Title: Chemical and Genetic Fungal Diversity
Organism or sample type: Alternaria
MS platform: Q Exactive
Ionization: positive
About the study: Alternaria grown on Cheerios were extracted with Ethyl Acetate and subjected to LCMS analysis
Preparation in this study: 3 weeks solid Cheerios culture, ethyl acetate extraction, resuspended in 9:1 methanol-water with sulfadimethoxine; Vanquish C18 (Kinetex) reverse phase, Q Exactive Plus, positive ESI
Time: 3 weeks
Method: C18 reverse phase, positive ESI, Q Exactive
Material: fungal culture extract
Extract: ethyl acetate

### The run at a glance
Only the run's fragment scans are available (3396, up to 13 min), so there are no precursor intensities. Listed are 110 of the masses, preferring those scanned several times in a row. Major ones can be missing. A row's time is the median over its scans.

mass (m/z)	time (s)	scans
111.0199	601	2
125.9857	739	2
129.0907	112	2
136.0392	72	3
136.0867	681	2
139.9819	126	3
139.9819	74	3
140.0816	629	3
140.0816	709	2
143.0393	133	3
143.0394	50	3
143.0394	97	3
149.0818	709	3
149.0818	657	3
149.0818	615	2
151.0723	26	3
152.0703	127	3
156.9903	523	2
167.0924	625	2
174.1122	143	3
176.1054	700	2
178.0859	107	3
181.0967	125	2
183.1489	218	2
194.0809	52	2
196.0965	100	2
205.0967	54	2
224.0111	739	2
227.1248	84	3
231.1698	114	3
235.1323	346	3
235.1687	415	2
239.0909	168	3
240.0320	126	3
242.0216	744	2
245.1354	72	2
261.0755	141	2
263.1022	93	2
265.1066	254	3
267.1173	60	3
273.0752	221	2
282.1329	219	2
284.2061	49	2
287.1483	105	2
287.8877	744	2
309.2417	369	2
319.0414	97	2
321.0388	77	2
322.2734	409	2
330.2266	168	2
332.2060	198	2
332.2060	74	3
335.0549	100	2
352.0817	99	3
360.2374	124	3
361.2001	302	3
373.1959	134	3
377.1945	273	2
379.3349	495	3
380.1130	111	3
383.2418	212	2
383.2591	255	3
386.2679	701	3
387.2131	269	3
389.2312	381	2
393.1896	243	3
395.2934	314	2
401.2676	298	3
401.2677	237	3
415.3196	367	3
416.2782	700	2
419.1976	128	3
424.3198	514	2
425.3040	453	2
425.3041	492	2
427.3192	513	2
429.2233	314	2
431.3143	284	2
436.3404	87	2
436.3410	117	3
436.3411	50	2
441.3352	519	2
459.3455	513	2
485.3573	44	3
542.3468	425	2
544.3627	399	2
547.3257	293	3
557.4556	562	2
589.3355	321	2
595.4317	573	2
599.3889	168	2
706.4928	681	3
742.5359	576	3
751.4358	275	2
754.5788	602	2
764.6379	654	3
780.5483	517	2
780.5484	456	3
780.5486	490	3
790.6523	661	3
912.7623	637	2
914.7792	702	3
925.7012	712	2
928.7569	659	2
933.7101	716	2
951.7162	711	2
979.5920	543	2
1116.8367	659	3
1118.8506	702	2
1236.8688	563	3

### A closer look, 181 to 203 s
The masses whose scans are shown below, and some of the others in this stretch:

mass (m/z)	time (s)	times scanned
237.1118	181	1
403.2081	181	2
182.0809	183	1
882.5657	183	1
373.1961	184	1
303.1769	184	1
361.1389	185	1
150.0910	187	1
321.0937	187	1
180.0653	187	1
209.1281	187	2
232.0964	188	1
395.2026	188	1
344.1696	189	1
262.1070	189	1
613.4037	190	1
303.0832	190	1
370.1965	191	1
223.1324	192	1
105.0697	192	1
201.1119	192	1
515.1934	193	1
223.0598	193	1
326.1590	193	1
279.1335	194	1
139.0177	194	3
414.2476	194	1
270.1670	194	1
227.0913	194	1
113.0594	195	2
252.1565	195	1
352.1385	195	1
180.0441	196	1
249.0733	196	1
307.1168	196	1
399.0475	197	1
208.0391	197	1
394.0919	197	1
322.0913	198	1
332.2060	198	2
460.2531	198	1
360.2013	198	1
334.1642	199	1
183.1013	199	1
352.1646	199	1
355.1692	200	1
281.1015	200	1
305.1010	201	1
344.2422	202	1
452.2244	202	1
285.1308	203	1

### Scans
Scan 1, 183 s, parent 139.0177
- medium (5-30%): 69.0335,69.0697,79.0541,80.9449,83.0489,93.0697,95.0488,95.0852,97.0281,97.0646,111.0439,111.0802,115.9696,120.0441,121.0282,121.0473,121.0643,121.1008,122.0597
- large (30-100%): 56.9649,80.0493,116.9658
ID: No confident match or formula.

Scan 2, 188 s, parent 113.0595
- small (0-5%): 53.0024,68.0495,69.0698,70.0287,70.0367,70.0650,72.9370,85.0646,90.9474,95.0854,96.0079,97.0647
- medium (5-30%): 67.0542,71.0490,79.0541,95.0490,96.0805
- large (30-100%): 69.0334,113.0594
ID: Composition C6H9O2+; not identified further. May be an in-source fragment.
Annotated peaks:
  67.0542: C5H7+ loss of CH2O2
  69.0334: C4H5O+ loss of C2H4O
  69.0698: C5H9+ loss of CO2
  71.0490: C4H7O+ loss of C2H2O
  95.0490: C6H7O+ loss of H2O
  113.0594: C6H9O2+ precursor

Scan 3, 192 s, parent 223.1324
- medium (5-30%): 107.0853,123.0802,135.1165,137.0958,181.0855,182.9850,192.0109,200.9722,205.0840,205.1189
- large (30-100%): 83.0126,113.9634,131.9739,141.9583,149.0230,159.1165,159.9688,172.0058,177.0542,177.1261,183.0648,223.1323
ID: Likely formula C13H18O3 ([M+H]+, ion C13H19O3+).

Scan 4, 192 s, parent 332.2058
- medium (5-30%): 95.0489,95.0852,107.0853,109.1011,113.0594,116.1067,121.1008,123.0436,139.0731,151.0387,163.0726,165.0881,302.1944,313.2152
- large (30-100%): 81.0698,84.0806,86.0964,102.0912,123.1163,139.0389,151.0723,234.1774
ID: Tentative composition C16H30NO6+. A better scan would help confirm this.
Annotated peaks:
  81.0698: C6H9+
  95.0489: C6H7O+
  95.0852: C7H11+
  107.0853: C8H11+
  109.1011: C8H13+
  113.0594: C6H9O2+
  123.0436: C7H7O2+
  123.1163: C9H15+
  139.0389: C7H7O3+
  151.0387: C8H7O3+
  302.1944: C15H28NO5+ loss of CH2O

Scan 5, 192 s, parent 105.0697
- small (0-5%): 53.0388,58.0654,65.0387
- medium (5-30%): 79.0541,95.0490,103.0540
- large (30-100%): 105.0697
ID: Composition C8H9+; not identified further.

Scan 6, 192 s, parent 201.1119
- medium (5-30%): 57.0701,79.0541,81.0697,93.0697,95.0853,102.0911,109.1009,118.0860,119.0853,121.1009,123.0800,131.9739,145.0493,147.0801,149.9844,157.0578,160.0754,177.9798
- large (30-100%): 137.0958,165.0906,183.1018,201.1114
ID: The ion is best explained as C10H17O4+.
Annotated peaks:
  57.0701: C4H9+ loss of C6H8O4
  79.0541: C6H7+ loss of C4H10O4
  81.0697: C6H9+ loss of C4H8O4
  93.0697: C7H9+ loss of C3H8O4
  95.0853: C7H11+ loss of C3H6O4
  109.1009: C8H13+ loss of C2H4O4
  119.0853: C9H11+
  123.0800: C8H11O+ loss of C2H6O3
  137.0958: C9H13O+ loss of CH2O2 + H2O
  145.0493: C6H9O4+ loss of C4H8
  147.0801: C10H11O+ loss of 3 H2O
  165.0906: C10H13O2+ loss of 2 H2O
  183.1018: C10H15O3+ loss of H2O
  201.1114: C10H17O4+ precursor

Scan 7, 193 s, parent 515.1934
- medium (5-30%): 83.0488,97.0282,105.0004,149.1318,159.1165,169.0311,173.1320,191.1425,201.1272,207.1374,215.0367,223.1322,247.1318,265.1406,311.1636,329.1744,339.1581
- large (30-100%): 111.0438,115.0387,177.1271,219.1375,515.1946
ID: Tentative formulas, best first: C24H35O10S+, score 0.74. If right, neutral C24H34O10S, [M+H]+. Under C24H35O10S+: fragments: 339.1581 C21H23O4+, 329.1744 C20H25O4+, 311.1636 C20H23O3+, 247.1318 C15H19O3+, 223.1322 C13H19O3+, 219.1375 C14H19O2+, 215.0367 C9H11O4S+, 207.1374 C13H19O2+, 201.1272 C14H17O+, 191.1425 C13H19O+, 177.1271 C12H17O+, 173.1320 C13H17+, 169.0311 C8H9O2S+, 159.1165 C12H15+, 149.1318 C11H17+, 115.0387 C5H7O3+, 111.0438 C6H7O2+, 105.0004 C3H5O2S+, 97.0282 C5H5O2+, 83.0488 C5H7O+.

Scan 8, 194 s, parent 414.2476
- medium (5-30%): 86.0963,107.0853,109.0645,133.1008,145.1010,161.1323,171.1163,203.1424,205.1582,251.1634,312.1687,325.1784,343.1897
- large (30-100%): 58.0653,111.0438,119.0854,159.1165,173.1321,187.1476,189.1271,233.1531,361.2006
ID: Tentative composition C21H36NO7+.
Annotated peaks:
  107.0853: C8H11+
  109.0645: C7H9O+
  111.0438: C6H7O2+
  119.0854: C9H11+
  145.1010: C11H13+
  159.1165: C12H15+
  161.1323: C12H17+
  171.1163: C13H15+
  173.1321: C13H17+
  187.1476: C14H19+
  189.1271: C13H17O+
  203.1424: C14H19O+
  205.1582: C14H21O+
  233.1531: C15H21O2+ loss of C6H15NO5
  251.1634: C15H23O3+ loss of C6H13NO4
  325.1784: C21H25O3+
  343.1897: C21H27O4+
  361.2006: C21H29O5+ loss of 2 H2O + NH3

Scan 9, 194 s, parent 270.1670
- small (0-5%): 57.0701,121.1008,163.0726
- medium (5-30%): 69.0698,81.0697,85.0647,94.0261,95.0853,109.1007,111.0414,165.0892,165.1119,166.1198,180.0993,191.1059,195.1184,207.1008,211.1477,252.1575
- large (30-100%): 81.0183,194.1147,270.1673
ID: Likely formula C12H25NO4 ([M+Na]+, ion C12H25NNaO4+).
Annotated peaks:
  57.0701: C4H9+
  69.0698: C5H9+
  81.0697: C6H9+
  85.0647: C5H9O+ loss of C7H16NNaO3
  94.0261: C3H5NNaO+ loss of C9H20O3
  95.0853: C7H11+
  109.1007: C8H13+
  111.0414: C4H8NaO2+ loss of C8H17NO2
  165.0892: C8H14NaO2+ loss of C4H11NO2
  165.1119: C7H17O4+ loss of C5H8NNa
  166.1198: C8H17NNaO+ loss of C4H8O3
  180.0993: C8H15NNaO2+ loss of C4H10O2
  194.1147: C9H17NNaO2+ loss of C3H8O2
  270.1673: C12H25NNaO4+ precursor

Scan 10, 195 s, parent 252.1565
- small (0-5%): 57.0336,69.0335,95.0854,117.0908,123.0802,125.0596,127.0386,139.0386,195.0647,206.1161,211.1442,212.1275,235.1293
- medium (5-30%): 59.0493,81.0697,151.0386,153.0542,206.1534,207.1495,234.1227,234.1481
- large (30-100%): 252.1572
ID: Likely formula C12H23NO3 ([M+Na]+, ion C12H23NNaO3+).

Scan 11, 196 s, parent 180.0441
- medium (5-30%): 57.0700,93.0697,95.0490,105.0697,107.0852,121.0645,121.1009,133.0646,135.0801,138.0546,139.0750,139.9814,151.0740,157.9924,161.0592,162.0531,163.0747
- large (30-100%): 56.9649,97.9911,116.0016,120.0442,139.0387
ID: By mass alone: 105.0697 C8H9+, 57.0700 C4H9+.

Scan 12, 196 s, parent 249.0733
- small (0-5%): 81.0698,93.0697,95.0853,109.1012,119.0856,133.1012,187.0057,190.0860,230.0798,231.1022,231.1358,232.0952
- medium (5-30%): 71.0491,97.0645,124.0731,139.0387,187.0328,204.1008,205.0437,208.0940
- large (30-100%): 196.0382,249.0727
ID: Tentative composition C11H14NaO5+. A better scan would help confirm this.

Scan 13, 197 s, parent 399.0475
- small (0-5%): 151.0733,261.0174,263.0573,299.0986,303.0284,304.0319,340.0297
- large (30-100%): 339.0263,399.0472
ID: Likely formula C15H18Cl2N2O5 ([M+Na]+, ion C15H18Cl2N2NaO5+). This ion alone may not settle the call.
Annotated peaks:
  303.0284: C12H13Cl2N2O3+ loss of C3H5NaO2
  339.0263: C13H14Cl2N2NaO3+ loss of C2H4O2
  399.0472: C15H18Cl2N2NaO5+ precursor

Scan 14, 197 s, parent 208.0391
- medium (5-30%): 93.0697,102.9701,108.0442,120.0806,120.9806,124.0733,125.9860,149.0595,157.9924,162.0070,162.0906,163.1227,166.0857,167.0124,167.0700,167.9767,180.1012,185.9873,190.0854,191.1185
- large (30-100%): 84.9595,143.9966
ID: Likely calcium adduct ion: CaC7H10N3O2+.

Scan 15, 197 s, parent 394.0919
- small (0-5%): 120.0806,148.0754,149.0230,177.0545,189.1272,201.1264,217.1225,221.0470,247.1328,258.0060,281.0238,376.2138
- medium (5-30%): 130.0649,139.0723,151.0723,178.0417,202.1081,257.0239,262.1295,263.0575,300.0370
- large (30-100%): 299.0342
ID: Comes out with scan 13, and the two masses fit one molecule, C15H18Cl2N2O5, as [M+Na]+ there and [M+NH4]+ here. The ion is then C15H22Cl2N3O5+.
Chance of each structure for C15H18Cl2N2O5 [M+NH4]+:
  CC(=O)Nc1ccc(C(O)C(COC(C)=O)NC(=O)C(Cl)Cl)cc1 (in silico), p=20%
  none of these, p=80%
Annotated peaks:
  130.0649: C9H8N+
  148.0754: C9H10NO+
  178.0417: C10H9ClN+
  189.1272: C13H17O+
  257.0239: C11H11Cl2N2O+ loss of C4H11NO4
  263.0575: C13H12ClN2O2+
  299.0342: C13H13Cl2N2O2+

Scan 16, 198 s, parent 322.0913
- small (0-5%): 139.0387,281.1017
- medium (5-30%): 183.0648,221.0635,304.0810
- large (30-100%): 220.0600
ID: Composition C15H16NO7+; not identified further.
Annotated peaks:
  183.0648: C9H11O4+ loss of C6H5NO3
  220.0600: C11H10NO4+ loss of C4H6O3
  304.0810: C15H14NO6+ loss of H2O

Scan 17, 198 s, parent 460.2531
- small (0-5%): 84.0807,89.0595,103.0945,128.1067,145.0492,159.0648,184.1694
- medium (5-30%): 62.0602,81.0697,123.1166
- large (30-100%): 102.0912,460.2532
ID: Tentative composition C22H38NO9+. A better scan would help confirm this.
Chance of each structure for C22H37NO9 [M+H]+:
  COC(=O)CCC(=O)OCCOC(=O)CCC(=O)OCCN1C(C)(C)CC(O)CC1(C)C (in silico), p=11%
  none of these, p=89%
Annotated peaks:
  62.0602: C2H8NO+
  81.0697: C6H9+
  102.0912: C5H12NO+
  123.1166: C9H15+
  128.1067: C7H14NO+
  159.0648: C7H11O4+
  460.2532: C22H38NO9+ precursor

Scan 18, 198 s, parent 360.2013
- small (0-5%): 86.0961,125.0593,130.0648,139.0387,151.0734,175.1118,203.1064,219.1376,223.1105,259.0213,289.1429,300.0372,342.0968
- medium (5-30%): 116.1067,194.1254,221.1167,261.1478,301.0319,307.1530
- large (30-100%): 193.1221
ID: Likely formula C17H26O7 ([M+NH4]+, ion C17H30NO7+).
Annotated peaks:
  193.1221: C12H17O2+ loss of C5H13NO5
  261.1478: C16H21O3+
  307.1530: C17H23O5+ loss of 2 H2O + NH3

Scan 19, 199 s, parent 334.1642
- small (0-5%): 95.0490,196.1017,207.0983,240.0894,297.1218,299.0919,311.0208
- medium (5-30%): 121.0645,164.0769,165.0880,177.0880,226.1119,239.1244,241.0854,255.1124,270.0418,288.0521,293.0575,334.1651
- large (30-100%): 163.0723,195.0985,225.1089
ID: Composition C18H24NO5+; not identified further. A better scan would help confirm this. Some main peaks are unassigned, so the spectrum may be mixed.

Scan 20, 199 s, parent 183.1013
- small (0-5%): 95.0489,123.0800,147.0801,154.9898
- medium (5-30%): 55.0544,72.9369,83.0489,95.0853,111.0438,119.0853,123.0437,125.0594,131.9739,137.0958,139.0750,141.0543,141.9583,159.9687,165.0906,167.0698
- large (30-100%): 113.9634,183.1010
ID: Likely formula C10H14O3 ([M+H]+, ion C10H15O3+).
Annotated peaks:
  55.0544: C4H7+ loss of C6H8O3
  83.0489: C5H7O+ loss of C5H8O2
  95.0489: C6H7O+ loss of C4H8O2
  95.0853: C7H11+ loss of C3H4O3
  111.0438: C6H7O2+ loss of C4H8O
  119.0853: C9H11+ loss of CH2O2 + H2O
  123.0437: C7H7O2+ loss of C3H8O
  123.0800: C8H11O+ loss of C2H4O2
  125.0594: C7H9O2+ loss of C3H6O
  137.0958: C9H13O+ loss of CH2O2
  139.0750: C8H11O2+ loss of C2H4O
  141.0543: C7H9O3+ loss of C3H6
  147.0801: C10H11O+ loss of 2 H2O
  165.0906: C10H13O2+ loss of H2O
  167.0698: C9H11O3+ loss of CH4
  183.1010: C10H15O3+ precursor

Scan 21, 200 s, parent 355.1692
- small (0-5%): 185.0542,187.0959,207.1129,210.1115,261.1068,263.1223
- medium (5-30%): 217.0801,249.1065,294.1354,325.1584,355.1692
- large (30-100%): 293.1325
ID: Tentative composition C12H24N6NaO5+.
Chance of each structure for C12H24N6O5 [M+Na]+:
  COCN(COC)c1nc(NCO)nc(N(COC)COC)n1, p=20%
  COCNc1nc(N(CO)COC)nc(N(COC)COC)n1, p=15%
  none of these, p=65%
Annotated peaks:
  249.1065: C8H14N6NaO2+ loss of C4H10O3
  263.1223: C9H16N6NaO2+ loss of C3H8O3
  293.1325: C10H18N6NaO3+ loss of C2H6O2
  325.1584: C11H22N6NaO4+ loss of CH2O
  355.1692: C12H24N6NaO5+ precursor

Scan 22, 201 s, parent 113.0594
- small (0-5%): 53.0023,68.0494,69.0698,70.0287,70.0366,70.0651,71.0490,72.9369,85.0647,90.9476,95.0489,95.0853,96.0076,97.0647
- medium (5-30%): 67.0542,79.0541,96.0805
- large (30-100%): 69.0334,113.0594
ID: Composition C6H9O2+; not identified further.
Chance of each structure for C6H10O3 [M+H-H2O]+:
  (Hydroxyethyl)methacrylate, C=C(C)C(=O)OCCO, p=39%
  none of these, p=61%
Annotated peaks:
  67.0542: C5H7+ loss of CH2O2
  69.0334: C4H5O+ loss of C2H4O
  69.0698: C5H9+ loss of CO2
  71.0490: C4H7O+ loss of C2H2O
  95.0489: C6H7O+ loss of H2O
  113.0594: C6H9O2+ precursor

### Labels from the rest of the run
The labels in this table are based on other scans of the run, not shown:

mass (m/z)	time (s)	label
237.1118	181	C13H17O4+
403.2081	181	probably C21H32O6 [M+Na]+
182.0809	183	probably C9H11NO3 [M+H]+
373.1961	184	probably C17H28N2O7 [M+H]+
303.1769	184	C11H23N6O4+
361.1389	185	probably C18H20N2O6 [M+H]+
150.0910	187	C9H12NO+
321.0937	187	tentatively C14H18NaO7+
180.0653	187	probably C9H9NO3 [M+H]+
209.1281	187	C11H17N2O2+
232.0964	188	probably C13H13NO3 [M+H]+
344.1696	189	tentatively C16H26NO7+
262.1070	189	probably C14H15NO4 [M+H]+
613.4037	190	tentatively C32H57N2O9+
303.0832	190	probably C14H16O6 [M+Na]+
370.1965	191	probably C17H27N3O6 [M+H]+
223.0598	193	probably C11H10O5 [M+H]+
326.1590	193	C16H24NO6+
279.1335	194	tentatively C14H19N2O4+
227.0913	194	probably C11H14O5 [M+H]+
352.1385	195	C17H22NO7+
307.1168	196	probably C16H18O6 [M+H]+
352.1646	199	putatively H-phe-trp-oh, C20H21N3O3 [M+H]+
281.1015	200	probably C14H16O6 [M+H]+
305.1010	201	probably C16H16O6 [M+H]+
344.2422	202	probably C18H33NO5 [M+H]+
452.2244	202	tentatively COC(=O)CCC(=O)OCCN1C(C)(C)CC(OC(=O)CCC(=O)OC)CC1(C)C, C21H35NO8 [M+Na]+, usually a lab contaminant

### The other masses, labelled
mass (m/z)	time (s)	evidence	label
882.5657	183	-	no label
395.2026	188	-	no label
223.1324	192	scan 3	probably C13H18O3 [M+H]+
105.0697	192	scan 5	probably C8H9+
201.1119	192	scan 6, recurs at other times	C10H17O4+ (perhaps background, or a peak's tail)
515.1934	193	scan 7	no label
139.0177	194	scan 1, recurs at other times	no label (perhaps background, or a peak's tail)
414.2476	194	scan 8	tentatively C21H36NO7+
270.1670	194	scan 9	probably C12H25NO4 [M+Na]+
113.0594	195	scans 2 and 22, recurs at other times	C6H9O2+ (perhaps background, or a peak's tail)
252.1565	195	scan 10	probably C12H23NO3 [M+Na]+
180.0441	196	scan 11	no label
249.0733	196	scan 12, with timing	probably [M+Na]+ of the molecule that gives 227.0913 (C11H14O5)
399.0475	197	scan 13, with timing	probably [M+Na]+ of the molecule that gives 394.0919 (C15H18Cl2N2O5)
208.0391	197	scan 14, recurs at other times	probably a calcium adduct ion (perhaps background, or a peak's tail)
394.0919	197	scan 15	probably C15H18Cl2N2O5 [M+NH4]+
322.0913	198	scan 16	C15H16NO7+
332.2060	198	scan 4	tentatively C16H30NO6+
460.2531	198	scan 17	tentatively C22H38NO9+
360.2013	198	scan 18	probably C17H26O7 [M+NH4]+
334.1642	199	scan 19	probably C18H24NO5+ (the spectrum may be mixed)
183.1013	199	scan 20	probably C10H14O3 [M+H]+
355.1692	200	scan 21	tentatively C12H24N6NaO5+
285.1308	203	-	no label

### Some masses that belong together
- At 194 s, 2 masses probably come from one molecule, C11H14O5: 227.0913 [M+H]+ and 249.0733 [M+Na]+.
- At 197 s, 2 masses probably come from one molecule, C15H18Cl2N2O5: 394.0919 [M+NH4]+ and 399.0475 [M+Na]+.